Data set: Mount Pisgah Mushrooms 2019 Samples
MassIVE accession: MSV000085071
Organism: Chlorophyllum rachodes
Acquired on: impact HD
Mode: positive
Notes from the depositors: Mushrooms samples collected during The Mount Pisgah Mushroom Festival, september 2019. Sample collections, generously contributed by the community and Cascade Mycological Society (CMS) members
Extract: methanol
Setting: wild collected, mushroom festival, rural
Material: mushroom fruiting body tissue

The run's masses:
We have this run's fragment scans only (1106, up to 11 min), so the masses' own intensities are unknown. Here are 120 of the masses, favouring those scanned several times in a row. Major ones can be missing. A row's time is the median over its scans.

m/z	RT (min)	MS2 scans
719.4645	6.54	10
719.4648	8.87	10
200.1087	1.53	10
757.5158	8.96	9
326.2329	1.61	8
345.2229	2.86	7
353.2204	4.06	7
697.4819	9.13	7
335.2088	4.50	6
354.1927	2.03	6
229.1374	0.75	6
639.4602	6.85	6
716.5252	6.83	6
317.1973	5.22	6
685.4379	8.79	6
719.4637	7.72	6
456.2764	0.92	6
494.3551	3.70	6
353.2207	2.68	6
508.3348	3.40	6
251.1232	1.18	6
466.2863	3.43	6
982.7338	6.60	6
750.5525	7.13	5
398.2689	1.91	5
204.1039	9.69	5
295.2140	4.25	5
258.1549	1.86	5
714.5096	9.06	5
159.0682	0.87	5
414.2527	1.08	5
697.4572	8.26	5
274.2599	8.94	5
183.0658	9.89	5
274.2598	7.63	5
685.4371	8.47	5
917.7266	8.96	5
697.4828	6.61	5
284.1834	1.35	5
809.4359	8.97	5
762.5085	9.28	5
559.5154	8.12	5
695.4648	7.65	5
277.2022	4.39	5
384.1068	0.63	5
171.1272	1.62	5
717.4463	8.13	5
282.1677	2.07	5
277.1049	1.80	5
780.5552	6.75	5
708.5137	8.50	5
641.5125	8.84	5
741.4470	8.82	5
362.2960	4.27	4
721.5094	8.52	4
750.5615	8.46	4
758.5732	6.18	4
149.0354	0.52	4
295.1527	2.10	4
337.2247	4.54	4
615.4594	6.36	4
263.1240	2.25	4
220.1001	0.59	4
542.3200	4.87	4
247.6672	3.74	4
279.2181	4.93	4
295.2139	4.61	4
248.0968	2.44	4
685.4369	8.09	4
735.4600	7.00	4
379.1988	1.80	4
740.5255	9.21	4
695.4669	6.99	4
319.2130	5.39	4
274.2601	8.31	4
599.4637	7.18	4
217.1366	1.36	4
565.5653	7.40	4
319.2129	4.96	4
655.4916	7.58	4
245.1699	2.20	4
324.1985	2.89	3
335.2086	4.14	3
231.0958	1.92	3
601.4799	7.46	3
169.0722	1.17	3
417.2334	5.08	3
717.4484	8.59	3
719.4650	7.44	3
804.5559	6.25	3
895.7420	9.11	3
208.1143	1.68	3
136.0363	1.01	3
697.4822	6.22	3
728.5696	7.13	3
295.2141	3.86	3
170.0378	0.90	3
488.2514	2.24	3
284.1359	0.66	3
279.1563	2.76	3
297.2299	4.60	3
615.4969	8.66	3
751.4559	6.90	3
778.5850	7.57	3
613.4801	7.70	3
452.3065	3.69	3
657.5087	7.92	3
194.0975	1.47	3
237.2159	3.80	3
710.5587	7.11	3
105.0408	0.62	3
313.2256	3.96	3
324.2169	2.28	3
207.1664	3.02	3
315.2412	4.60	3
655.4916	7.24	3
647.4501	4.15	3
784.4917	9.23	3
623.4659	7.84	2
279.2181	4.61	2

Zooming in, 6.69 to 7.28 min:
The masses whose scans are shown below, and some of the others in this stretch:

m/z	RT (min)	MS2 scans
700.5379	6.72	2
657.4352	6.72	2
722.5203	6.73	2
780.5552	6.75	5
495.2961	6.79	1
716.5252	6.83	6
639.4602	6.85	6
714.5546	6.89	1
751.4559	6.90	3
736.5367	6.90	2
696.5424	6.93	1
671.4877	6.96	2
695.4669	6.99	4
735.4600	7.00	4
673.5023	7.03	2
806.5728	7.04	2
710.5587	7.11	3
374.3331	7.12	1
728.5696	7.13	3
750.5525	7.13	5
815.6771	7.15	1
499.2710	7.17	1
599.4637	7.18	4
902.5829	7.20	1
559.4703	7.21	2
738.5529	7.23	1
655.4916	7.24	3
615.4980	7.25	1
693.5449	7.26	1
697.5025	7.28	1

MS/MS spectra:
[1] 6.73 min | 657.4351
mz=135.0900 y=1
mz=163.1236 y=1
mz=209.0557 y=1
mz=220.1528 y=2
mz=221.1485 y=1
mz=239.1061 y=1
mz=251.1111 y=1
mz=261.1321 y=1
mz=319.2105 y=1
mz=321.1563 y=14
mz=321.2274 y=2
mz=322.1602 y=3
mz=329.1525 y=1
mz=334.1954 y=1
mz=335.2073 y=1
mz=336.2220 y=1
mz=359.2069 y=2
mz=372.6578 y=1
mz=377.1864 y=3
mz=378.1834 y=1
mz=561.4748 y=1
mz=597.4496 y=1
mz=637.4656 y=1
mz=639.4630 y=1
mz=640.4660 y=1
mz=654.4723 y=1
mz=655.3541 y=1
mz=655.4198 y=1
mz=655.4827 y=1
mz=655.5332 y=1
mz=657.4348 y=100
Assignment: Ion formula probably C35H57N6O6+. Confidence 0.69.
Peaks: 657.4348 precursor; 359.2069 C19H27N4O3+; 335.2073 C17H27N4O3+; 321.1563 C15H21N4O4+; 239.1061 C16H15O2+; 209.0557 C9H9N2O4+; 163.1236 C10H15N2+

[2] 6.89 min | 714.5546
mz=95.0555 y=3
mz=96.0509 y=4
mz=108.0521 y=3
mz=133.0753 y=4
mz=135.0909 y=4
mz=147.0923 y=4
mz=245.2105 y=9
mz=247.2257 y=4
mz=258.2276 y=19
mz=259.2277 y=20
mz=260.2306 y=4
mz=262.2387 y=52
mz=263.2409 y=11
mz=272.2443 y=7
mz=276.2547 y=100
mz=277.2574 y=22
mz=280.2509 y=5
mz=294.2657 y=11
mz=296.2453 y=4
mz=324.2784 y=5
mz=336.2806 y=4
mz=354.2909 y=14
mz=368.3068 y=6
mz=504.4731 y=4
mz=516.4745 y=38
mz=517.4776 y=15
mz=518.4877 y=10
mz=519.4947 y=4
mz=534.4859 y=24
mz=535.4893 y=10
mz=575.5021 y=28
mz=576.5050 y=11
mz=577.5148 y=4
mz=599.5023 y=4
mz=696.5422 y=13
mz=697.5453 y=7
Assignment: Tentatively the lipid HexCer 34:2;O3 (C40H75NO9, [M+H]+). Confidence 0.68.
Peaks: 696.5422 C40H74NO8+; 599.5023 C39H67O4+; 575.5021 C37H67O4+; 534.4859 C34H64NO3+; 354.2909 C25H38O+•; 276.2547 C15H34NO3+; 262.2387 C14H32NO3+; 259.2277 C15H31O3+; 247.2257 C14H31O3+; 245.2105 C14H29O3+

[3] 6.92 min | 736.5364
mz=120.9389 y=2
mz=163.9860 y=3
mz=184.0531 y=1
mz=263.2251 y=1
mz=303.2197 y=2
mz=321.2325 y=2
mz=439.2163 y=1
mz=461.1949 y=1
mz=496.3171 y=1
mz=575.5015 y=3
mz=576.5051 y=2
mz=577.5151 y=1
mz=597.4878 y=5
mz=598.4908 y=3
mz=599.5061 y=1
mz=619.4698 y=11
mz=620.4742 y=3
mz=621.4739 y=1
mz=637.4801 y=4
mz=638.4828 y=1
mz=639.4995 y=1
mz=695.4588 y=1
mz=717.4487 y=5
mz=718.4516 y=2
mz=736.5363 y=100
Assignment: Appears at about the same time as scan 2, and together they fit one molecule, C40H75NO9, as [M+H]+ there and [M+Na]+ here. Tentatively the lipid HexCer 34:2;O3 (C40H75NO9, [M+Na]+). Another ion of the same compound would help confirm this. Confidence 0.70.
Peaks: 736.5363 precursor; 599.5061 C39H67O4+; 598.4908 C37H67NaO4+•; 577.5151 C35H70NaO4+; 303.2197 C19H29NO2+•

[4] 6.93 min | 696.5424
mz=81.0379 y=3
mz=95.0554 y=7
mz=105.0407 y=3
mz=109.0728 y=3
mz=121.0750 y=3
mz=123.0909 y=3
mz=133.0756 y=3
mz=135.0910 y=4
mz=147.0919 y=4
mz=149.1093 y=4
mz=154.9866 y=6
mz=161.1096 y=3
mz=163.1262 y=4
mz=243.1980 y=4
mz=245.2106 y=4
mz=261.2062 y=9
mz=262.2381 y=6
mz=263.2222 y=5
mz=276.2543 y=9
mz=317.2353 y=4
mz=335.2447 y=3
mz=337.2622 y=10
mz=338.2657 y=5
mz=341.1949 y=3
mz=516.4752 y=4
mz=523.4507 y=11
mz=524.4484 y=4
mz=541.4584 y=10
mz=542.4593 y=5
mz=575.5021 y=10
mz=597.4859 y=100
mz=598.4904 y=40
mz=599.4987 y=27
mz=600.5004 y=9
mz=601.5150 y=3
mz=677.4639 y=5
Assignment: Ion formula probably C40H74NO8+. Another ion of the same compound would help confirm this. Confidence 0.71.
Peaks: 597.4859 C39H65O4+; 575.5021 C37H67O4+; 337.2622 C20H35NO3+•; 276.2543 C15H34NO3+; 263.2222 C14H31O4+; 262.2381 C14H32NO3+; 261.2062 C14H29O4+; 245.2106 C14H29O3+

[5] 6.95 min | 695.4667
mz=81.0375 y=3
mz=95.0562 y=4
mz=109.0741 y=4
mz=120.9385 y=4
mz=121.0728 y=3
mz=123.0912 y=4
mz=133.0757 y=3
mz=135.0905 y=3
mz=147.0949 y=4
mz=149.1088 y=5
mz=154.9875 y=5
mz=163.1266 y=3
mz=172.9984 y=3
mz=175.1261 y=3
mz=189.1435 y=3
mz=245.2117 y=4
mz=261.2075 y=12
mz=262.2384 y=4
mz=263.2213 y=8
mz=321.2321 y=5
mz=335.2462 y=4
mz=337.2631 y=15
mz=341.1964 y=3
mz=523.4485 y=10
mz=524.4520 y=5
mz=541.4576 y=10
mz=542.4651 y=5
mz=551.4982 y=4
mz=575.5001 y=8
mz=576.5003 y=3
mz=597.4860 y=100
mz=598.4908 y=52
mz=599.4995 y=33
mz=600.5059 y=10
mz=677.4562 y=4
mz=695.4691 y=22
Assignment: Likely the lipid PA 36:5 (C39H67O8P, [M+H]+). A better scan would help confirm this. Confidence 0.70.
Peaks: 695.4691 precursor; 597.4860 C39H65O4+; 263.2213 C14H31O4+; 261.2075 C14H29O4+

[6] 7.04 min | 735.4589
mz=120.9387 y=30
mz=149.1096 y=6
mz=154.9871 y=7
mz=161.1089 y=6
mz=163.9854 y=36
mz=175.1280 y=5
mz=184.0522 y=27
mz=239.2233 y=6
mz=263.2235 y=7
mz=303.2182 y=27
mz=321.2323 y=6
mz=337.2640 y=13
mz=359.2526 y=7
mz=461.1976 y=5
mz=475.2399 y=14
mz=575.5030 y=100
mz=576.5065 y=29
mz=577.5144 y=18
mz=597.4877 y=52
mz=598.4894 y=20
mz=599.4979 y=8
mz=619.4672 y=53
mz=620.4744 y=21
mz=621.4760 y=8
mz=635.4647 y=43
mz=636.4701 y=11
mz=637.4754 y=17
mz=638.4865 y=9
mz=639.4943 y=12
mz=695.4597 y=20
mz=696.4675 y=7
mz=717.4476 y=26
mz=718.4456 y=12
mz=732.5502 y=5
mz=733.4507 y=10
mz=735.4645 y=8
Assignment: Ion formula probably C39H69NaO9P+. A better scan would help confirm this. Confidence 0.75.
Peaks: 735.4645 precursor; 717.4476 C39H67NaO8P+; 639.4943 C39H68NaO5+; 599.4979 C37H68NaO4+; 597.4877 C37H66NaO4+; 303.2182 C16H31O5+; 184.0522 C12H8O2+•; 154.9871 C4H5NaO3P+

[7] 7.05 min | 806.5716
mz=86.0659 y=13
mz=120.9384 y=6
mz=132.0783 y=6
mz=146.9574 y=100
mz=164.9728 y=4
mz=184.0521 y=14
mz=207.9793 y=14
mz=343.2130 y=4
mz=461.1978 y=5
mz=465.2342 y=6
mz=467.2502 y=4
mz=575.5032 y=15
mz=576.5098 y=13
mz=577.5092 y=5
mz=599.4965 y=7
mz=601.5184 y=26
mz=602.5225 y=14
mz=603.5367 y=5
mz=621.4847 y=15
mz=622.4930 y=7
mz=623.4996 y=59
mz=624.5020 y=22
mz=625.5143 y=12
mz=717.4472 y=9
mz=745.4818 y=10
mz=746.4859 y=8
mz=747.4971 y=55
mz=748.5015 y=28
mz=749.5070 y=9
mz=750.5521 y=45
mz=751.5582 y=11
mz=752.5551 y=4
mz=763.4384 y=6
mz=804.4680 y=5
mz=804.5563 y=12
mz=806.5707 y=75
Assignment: Ion formula probably C46H81NO8P+. Confidence 0.67.
Peaks: 806.5707 precursor; 750.5521 C44H79O7P+•; 748.5015 C43H73O8P+•; 747.4971 C43H72O8P+; 623.4996 C34H72O7P+; 603.5367 C39H71O4+; 601.5184 C39H69O4+; 576.5098 C33H71NO4P+; 575.5032 C37H67O4+

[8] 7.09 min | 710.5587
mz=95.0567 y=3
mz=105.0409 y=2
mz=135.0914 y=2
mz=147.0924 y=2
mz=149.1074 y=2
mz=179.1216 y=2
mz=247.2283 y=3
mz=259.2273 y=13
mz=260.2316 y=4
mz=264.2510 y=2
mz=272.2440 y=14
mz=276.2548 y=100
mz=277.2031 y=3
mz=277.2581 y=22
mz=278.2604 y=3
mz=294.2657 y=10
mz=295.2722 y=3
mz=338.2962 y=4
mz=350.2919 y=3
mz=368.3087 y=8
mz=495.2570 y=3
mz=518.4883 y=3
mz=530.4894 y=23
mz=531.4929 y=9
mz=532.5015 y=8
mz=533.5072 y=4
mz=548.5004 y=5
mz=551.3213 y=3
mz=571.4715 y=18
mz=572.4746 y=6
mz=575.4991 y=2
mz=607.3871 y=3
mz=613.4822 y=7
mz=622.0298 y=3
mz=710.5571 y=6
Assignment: Likely the lipid HexCer 35:3;O2 (C41H75NO8, [M+H]+). A better scan would help confirm this. Confidence 0.74.
Peaks: 710.5571 precursor; 613.4822 C39H65O5+; 276.2548 C15H34NO3+; 259.2273 C15H31O3+

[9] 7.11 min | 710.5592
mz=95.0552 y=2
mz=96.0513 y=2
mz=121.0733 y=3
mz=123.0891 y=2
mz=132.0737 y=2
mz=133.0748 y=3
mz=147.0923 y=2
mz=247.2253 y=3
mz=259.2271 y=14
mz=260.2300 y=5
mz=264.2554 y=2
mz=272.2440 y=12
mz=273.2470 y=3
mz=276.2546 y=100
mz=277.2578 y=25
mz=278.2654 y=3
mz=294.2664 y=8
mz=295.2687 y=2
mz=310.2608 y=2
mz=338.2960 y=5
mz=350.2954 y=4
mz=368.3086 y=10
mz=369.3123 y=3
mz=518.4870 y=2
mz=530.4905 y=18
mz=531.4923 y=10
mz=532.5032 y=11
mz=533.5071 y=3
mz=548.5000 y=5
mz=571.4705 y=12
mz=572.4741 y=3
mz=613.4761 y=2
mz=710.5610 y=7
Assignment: Likely the lipid HexCer 35:3;O2 (C41H75NO8, [M+H]+). A better scan would help confirm this. Confidence 0.74.
Peaks: 710.5610 precursor; 532.5032 C39H64+•; 531.4923 C39H63+; 368.3086 C26H40O+•; 276.2546 C15H34NO3+; 259.2271 C15H31O3+

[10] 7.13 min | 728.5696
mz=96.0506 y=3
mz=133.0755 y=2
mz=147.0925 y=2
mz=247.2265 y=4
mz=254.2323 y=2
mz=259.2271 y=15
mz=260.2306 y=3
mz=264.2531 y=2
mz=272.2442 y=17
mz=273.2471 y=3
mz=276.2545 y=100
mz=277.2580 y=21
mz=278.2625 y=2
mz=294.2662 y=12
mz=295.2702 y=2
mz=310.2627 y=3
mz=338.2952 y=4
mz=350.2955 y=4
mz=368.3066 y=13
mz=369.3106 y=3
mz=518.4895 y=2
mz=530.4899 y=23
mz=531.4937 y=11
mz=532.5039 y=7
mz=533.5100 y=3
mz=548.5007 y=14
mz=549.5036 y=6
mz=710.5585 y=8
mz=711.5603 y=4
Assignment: Likely the lipid HexCer 35:2;O3 (C41H77NO9, [M+H]+). A better scan would help confirm this. Confidence 0.71.
Peaks: 710.5585 C41H76NO8+; 548.5007 C35H66NO3+; 368.3066 C26H40O+•; 276.2545 C15H34NO3+; 259.2271 C15H31O3+

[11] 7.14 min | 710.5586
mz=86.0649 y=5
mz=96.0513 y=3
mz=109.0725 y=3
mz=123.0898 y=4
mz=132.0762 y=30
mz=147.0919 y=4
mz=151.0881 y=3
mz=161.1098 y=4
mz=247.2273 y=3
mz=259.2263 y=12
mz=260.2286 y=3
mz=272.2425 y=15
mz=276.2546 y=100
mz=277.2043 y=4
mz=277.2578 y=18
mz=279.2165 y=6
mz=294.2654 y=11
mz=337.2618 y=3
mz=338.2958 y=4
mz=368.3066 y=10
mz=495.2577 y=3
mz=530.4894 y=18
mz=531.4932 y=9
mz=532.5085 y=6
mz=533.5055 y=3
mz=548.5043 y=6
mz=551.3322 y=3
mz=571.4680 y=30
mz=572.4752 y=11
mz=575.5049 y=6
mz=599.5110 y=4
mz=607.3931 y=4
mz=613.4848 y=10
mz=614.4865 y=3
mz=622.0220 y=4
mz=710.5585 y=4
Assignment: Comes out with scan 10, and together they fit one molecule, C41H77NO9, as [M+H]+ there and [M+H-H2O]+ here. From this scan alone: Likely the lipid HexCer 35:3;O2 (C41H75NO8, [M+H]+). A better scan would help confirm this. Confidence 0.74.
Peaks: 710.5585 precursor; 613.4848 C39H65O5+; 575.5049 C37H67O4+; 548.5043 C35H66NO3+; 532.5085 C35H66NO2+; 279.2165 C14H31O5+; 276.2546 C15H34NO3+; 259.2263 C15H31O3+

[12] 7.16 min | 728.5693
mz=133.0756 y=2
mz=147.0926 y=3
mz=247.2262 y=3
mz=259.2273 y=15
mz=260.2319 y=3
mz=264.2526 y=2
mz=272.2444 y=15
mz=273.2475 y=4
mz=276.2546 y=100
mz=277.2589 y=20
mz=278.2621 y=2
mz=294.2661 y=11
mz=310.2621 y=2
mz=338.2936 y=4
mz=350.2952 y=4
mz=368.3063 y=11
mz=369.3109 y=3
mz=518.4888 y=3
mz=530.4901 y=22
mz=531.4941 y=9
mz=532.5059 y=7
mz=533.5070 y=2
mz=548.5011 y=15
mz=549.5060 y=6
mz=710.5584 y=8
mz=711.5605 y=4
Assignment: Likely the lipid HexCer 35:2;O3 (C41H77NO9, [M+H]+). A better scan would help confirm this. Confidence 0.70.
Peaks: 710.5584 C41H76NO8+; 548.5011 C35H66NO3+; 532.5059 C35H66NO2+; 368.3063 C26H40O+•; 276.2546 C15H34NO3+; 259.2273 C15H31O3+

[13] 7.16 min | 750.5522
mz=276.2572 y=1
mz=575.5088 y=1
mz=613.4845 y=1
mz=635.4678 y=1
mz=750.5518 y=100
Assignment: Appears at about the same time as scan 10, and the two masses fit one molecule, C41H77NO9, as [M+H]+ there and [M+Na]+ here. That would make the ion C41H77NNaO9+.
Peaks: 750.5518 precursor; 613.4845 C39H65O5+

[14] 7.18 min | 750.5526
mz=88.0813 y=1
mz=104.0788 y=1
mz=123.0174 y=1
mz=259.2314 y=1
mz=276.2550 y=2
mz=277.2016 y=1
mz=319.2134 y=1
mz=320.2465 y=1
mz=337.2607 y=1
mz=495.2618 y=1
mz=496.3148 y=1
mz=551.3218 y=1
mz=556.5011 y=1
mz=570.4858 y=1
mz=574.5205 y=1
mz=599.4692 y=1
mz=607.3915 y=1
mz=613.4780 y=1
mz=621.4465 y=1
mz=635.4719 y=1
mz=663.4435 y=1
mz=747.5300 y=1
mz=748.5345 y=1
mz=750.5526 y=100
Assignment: Elutes with scan 10, and the two masses fit one molecule, C41H77NO9, as [M+H]+ there and [M+Na]+ here. So this ion is probably C41H77NNaO9+.

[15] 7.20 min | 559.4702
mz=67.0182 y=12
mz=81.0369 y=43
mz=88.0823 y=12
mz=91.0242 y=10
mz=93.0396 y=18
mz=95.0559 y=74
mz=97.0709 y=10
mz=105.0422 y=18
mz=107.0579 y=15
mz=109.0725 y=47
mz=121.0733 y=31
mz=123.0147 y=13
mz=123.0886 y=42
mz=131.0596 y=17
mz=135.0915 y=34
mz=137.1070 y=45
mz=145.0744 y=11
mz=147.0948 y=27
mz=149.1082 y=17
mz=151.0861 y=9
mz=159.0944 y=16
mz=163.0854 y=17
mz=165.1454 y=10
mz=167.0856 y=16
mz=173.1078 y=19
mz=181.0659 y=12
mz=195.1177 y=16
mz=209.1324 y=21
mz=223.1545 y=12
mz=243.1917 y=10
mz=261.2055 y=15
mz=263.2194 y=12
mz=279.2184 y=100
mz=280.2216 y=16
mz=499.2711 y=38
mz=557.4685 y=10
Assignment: By mass alone: 137.1070 C8H13N2+, 135.0915 C8H11N2+, 131.0596 C8H7N2+, 67.0182 C4H3O+.

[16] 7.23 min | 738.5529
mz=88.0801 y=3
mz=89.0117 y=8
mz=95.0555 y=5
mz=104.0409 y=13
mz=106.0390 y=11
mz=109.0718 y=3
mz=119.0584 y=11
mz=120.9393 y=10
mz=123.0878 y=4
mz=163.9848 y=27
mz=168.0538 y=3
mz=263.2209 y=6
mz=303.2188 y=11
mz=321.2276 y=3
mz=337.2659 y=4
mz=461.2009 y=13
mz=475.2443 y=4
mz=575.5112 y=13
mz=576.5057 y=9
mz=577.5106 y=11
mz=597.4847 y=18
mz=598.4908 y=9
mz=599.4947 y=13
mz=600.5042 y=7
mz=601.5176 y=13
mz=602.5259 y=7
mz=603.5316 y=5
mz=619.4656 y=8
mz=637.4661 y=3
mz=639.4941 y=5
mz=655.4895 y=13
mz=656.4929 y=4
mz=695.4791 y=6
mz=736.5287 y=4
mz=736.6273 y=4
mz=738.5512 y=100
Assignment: Ion formula probably C40H77NNaO9+. Another ion of the same compound would help confirm this. Confidence 0.74.
Peaks: 738.5512 precursor; 321.2276 C16H33O6+; 303.2188 C19H29NO2+•; 263.2209 C14H31O4+

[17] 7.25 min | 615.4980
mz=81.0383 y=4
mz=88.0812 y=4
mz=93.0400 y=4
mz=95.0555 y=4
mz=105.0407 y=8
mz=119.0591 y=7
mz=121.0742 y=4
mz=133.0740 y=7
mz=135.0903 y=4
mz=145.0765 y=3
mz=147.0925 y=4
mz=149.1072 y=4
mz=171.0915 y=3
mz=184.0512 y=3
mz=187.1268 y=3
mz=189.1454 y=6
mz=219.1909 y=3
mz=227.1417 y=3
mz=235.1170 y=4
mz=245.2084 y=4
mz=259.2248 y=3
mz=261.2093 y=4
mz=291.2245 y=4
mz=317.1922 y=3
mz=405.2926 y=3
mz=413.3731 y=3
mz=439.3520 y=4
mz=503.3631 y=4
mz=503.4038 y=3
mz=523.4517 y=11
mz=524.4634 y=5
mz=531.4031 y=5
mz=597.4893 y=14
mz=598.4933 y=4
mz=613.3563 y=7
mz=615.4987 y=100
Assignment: By mass alone: 171.0915 C11H11N2+, 149.1072 C9H13N2+.

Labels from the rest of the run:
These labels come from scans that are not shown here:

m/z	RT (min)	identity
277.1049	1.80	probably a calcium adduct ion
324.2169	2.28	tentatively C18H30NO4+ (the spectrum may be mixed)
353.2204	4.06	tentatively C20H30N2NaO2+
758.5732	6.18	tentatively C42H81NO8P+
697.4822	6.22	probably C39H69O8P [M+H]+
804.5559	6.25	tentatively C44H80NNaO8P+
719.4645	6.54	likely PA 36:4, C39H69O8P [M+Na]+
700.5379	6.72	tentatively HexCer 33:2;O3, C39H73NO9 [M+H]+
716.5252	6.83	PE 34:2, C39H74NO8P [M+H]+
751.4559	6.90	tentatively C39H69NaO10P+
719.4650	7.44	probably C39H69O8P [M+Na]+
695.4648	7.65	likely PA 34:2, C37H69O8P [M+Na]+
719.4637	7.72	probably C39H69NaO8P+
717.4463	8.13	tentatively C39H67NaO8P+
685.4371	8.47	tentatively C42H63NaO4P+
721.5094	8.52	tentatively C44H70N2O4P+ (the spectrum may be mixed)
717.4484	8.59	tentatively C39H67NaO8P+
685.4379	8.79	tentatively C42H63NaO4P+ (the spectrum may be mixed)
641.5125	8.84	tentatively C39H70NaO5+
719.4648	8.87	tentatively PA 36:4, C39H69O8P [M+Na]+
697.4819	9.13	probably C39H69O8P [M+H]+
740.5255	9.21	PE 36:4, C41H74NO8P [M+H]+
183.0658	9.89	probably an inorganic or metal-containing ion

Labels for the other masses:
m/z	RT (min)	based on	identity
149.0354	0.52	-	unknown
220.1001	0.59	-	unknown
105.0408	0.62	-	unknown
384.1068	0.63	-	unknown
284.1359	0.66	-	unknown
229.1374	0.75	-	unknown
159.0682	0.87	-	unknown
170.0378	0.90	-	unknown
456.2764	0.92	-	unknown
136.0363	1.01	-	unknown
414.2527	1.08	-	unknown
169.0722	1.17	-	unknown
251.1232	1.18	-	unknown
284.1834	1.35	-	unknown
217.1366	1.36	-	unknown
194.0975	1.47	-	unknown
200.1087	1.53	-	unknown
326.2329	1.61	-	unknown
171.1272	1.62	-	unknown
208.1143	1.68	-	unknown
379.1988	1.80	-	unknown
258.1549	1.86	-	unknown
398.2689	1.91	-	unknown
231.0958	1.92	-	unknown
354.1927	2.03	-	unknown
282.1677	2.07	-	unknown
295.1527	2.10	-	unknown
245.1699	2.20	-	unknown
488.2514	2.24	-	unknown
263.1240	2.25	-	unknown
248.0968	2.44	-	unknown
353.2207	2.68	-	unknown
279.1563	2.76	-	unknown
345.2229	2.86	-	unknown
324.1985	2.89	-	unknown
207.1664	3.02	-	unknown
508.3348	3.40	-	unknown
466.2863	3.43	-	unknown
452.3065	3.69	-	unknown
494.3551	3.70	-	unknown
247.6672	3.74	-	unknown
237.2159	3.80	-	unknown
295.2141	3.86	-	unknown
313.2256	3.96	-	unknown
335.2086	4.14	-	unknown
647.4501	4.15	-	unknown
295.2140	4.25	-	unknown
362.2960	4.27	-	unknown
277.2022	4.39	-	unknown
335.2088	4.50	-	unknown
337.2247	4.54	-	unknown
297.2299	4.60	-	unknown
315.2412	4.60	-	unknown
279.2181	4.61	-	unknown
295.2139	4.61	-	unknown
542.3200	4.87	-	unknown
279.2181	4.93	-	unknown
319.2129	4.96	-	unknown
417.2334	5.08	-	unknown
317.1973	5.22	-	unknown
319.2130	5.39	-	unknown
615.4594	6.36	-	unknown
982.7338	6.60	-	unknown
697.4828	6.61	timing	probably [M+H]+ of the molecule that gives 719.4645 (likely PA 36:4)
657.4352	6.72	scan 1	tentatively C35H57N6O6+
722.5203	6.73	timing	probably [M+Na]+ of the molecule that gives 700.5379 (tentatively HexCer 33:2;O3)
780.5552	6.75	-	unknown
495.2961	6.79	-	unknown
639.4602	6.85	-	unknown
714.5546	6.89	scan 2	tentatively HexCer 34:2;O3, C40H75NO9 [M+H]+
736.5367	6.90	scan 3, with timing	probably [M+Na]+ of the molecule that gives 714.5546 (tentatively HexCer 34:2;O3)
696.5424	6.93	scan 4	tentatively C40H74NO8+
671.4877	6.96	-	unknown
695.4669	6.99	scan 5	likely PA 36:5, C39H67O8P [M+H]+
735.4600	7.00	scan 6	tentatively C39H69NaO9P+
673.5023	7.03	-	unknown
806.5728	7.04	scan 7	tentatively C46H81NO8P+
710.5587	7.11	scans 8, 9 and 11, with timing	likely HexCer 35:3;O2, C41H75NO8 [M+H]+, though it may just be [M+H-H2O]+ of the molecule that gives 728.5696 (likely HexCer 35:2;O3)
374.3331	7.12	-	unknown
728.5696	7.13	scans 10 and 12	likely HexCer 35:2;O3, C41H77NO9 [M+H]+
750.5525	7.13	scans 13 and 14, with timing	probably [M+Na]+ of the molecule that gives 728.5696 (likely HexCer 35:2;O3)
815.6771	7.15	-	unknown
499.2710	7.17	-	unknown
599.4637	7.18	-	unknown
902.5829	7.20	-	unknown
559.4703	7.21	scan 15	unknown
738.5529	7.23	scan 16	tentatively C40H77NNaO9+
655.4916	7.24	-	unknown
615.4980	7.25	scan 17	unknown
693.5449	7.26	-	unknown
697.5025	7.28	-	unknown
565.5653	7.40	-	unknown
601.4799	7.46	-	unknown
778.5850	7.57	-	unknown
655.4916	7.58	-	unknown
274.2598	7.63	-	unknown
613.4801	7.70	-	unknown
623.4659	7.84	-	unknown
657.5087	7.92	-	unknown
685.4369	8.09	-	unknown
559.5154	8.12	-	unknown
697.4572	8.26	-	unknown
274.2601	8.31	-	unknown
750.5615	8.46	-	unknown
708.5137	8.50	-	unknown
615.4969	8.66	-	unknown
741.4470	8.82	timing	probably [M+2Na-H]+ of the molecule that gives 719.4648 (tentatively PA 36:4)
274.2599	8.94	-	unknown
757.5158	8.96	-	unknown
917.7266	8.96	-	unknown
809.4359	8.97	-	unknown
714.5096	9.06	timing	probably [M+NH4]+ of the molecule that gives 697.4819 (C39H69O8P)
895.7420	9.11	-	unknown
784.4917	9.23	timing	probably [M+2Na-H]+ of the molecule that gives 740.5255 (PE 36:4)
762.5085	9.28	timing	probably [M+Na]+ of the molecule that gives 740.5255 (PE 36:4)
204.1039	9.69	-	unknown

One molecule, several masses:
- At 6.54 min, 2 masses probably come from one molecule, likely PA 36:4 (C39H69O8P): 719.4645 [M+Na]+ and 697.4828 [M+H]+.
- At 6.72 min, 2 masses probably come from one molecule, tentatively HexCer 33:2;O3 (C39H73NO9): 700.5379 [M+H]+ and 722.5203 [M+Na]+.
- At 6.89 min, 2 masses probably come from one molecule, tentatively HexCer 34:2;O3 (C40H75NO9): 714.5546 [M+H]+ and 736.5367 [M+Na]+.
- At 7.13 min, 2 masses probably come from one molecule, likely HexCer 35:2;O3 (C41H77NO9): 728.5696 [M+H]+ and 750.5525 [M+Na]+.
- At 8.87 min, 2 masses probably come from one molecule, tentatively PA 36:4 (C39H69O8P): 719.4648 [M+Na]+ and 741.4470 [M+2Na-H]+.
- At 9.13 min, 2 masses probably come from one molecule, C39H69O8P: 697.4819 [M+H]+ and 714.5096 [M+NH4]+.
- At 9.21 min, 3 masses probably come from one molecule, PE 36:4 (C41H74NO8P): 740.5255 [M+H]+, 762.5085 [M+Na]+ and 784.4917 [M+2Na-H]+.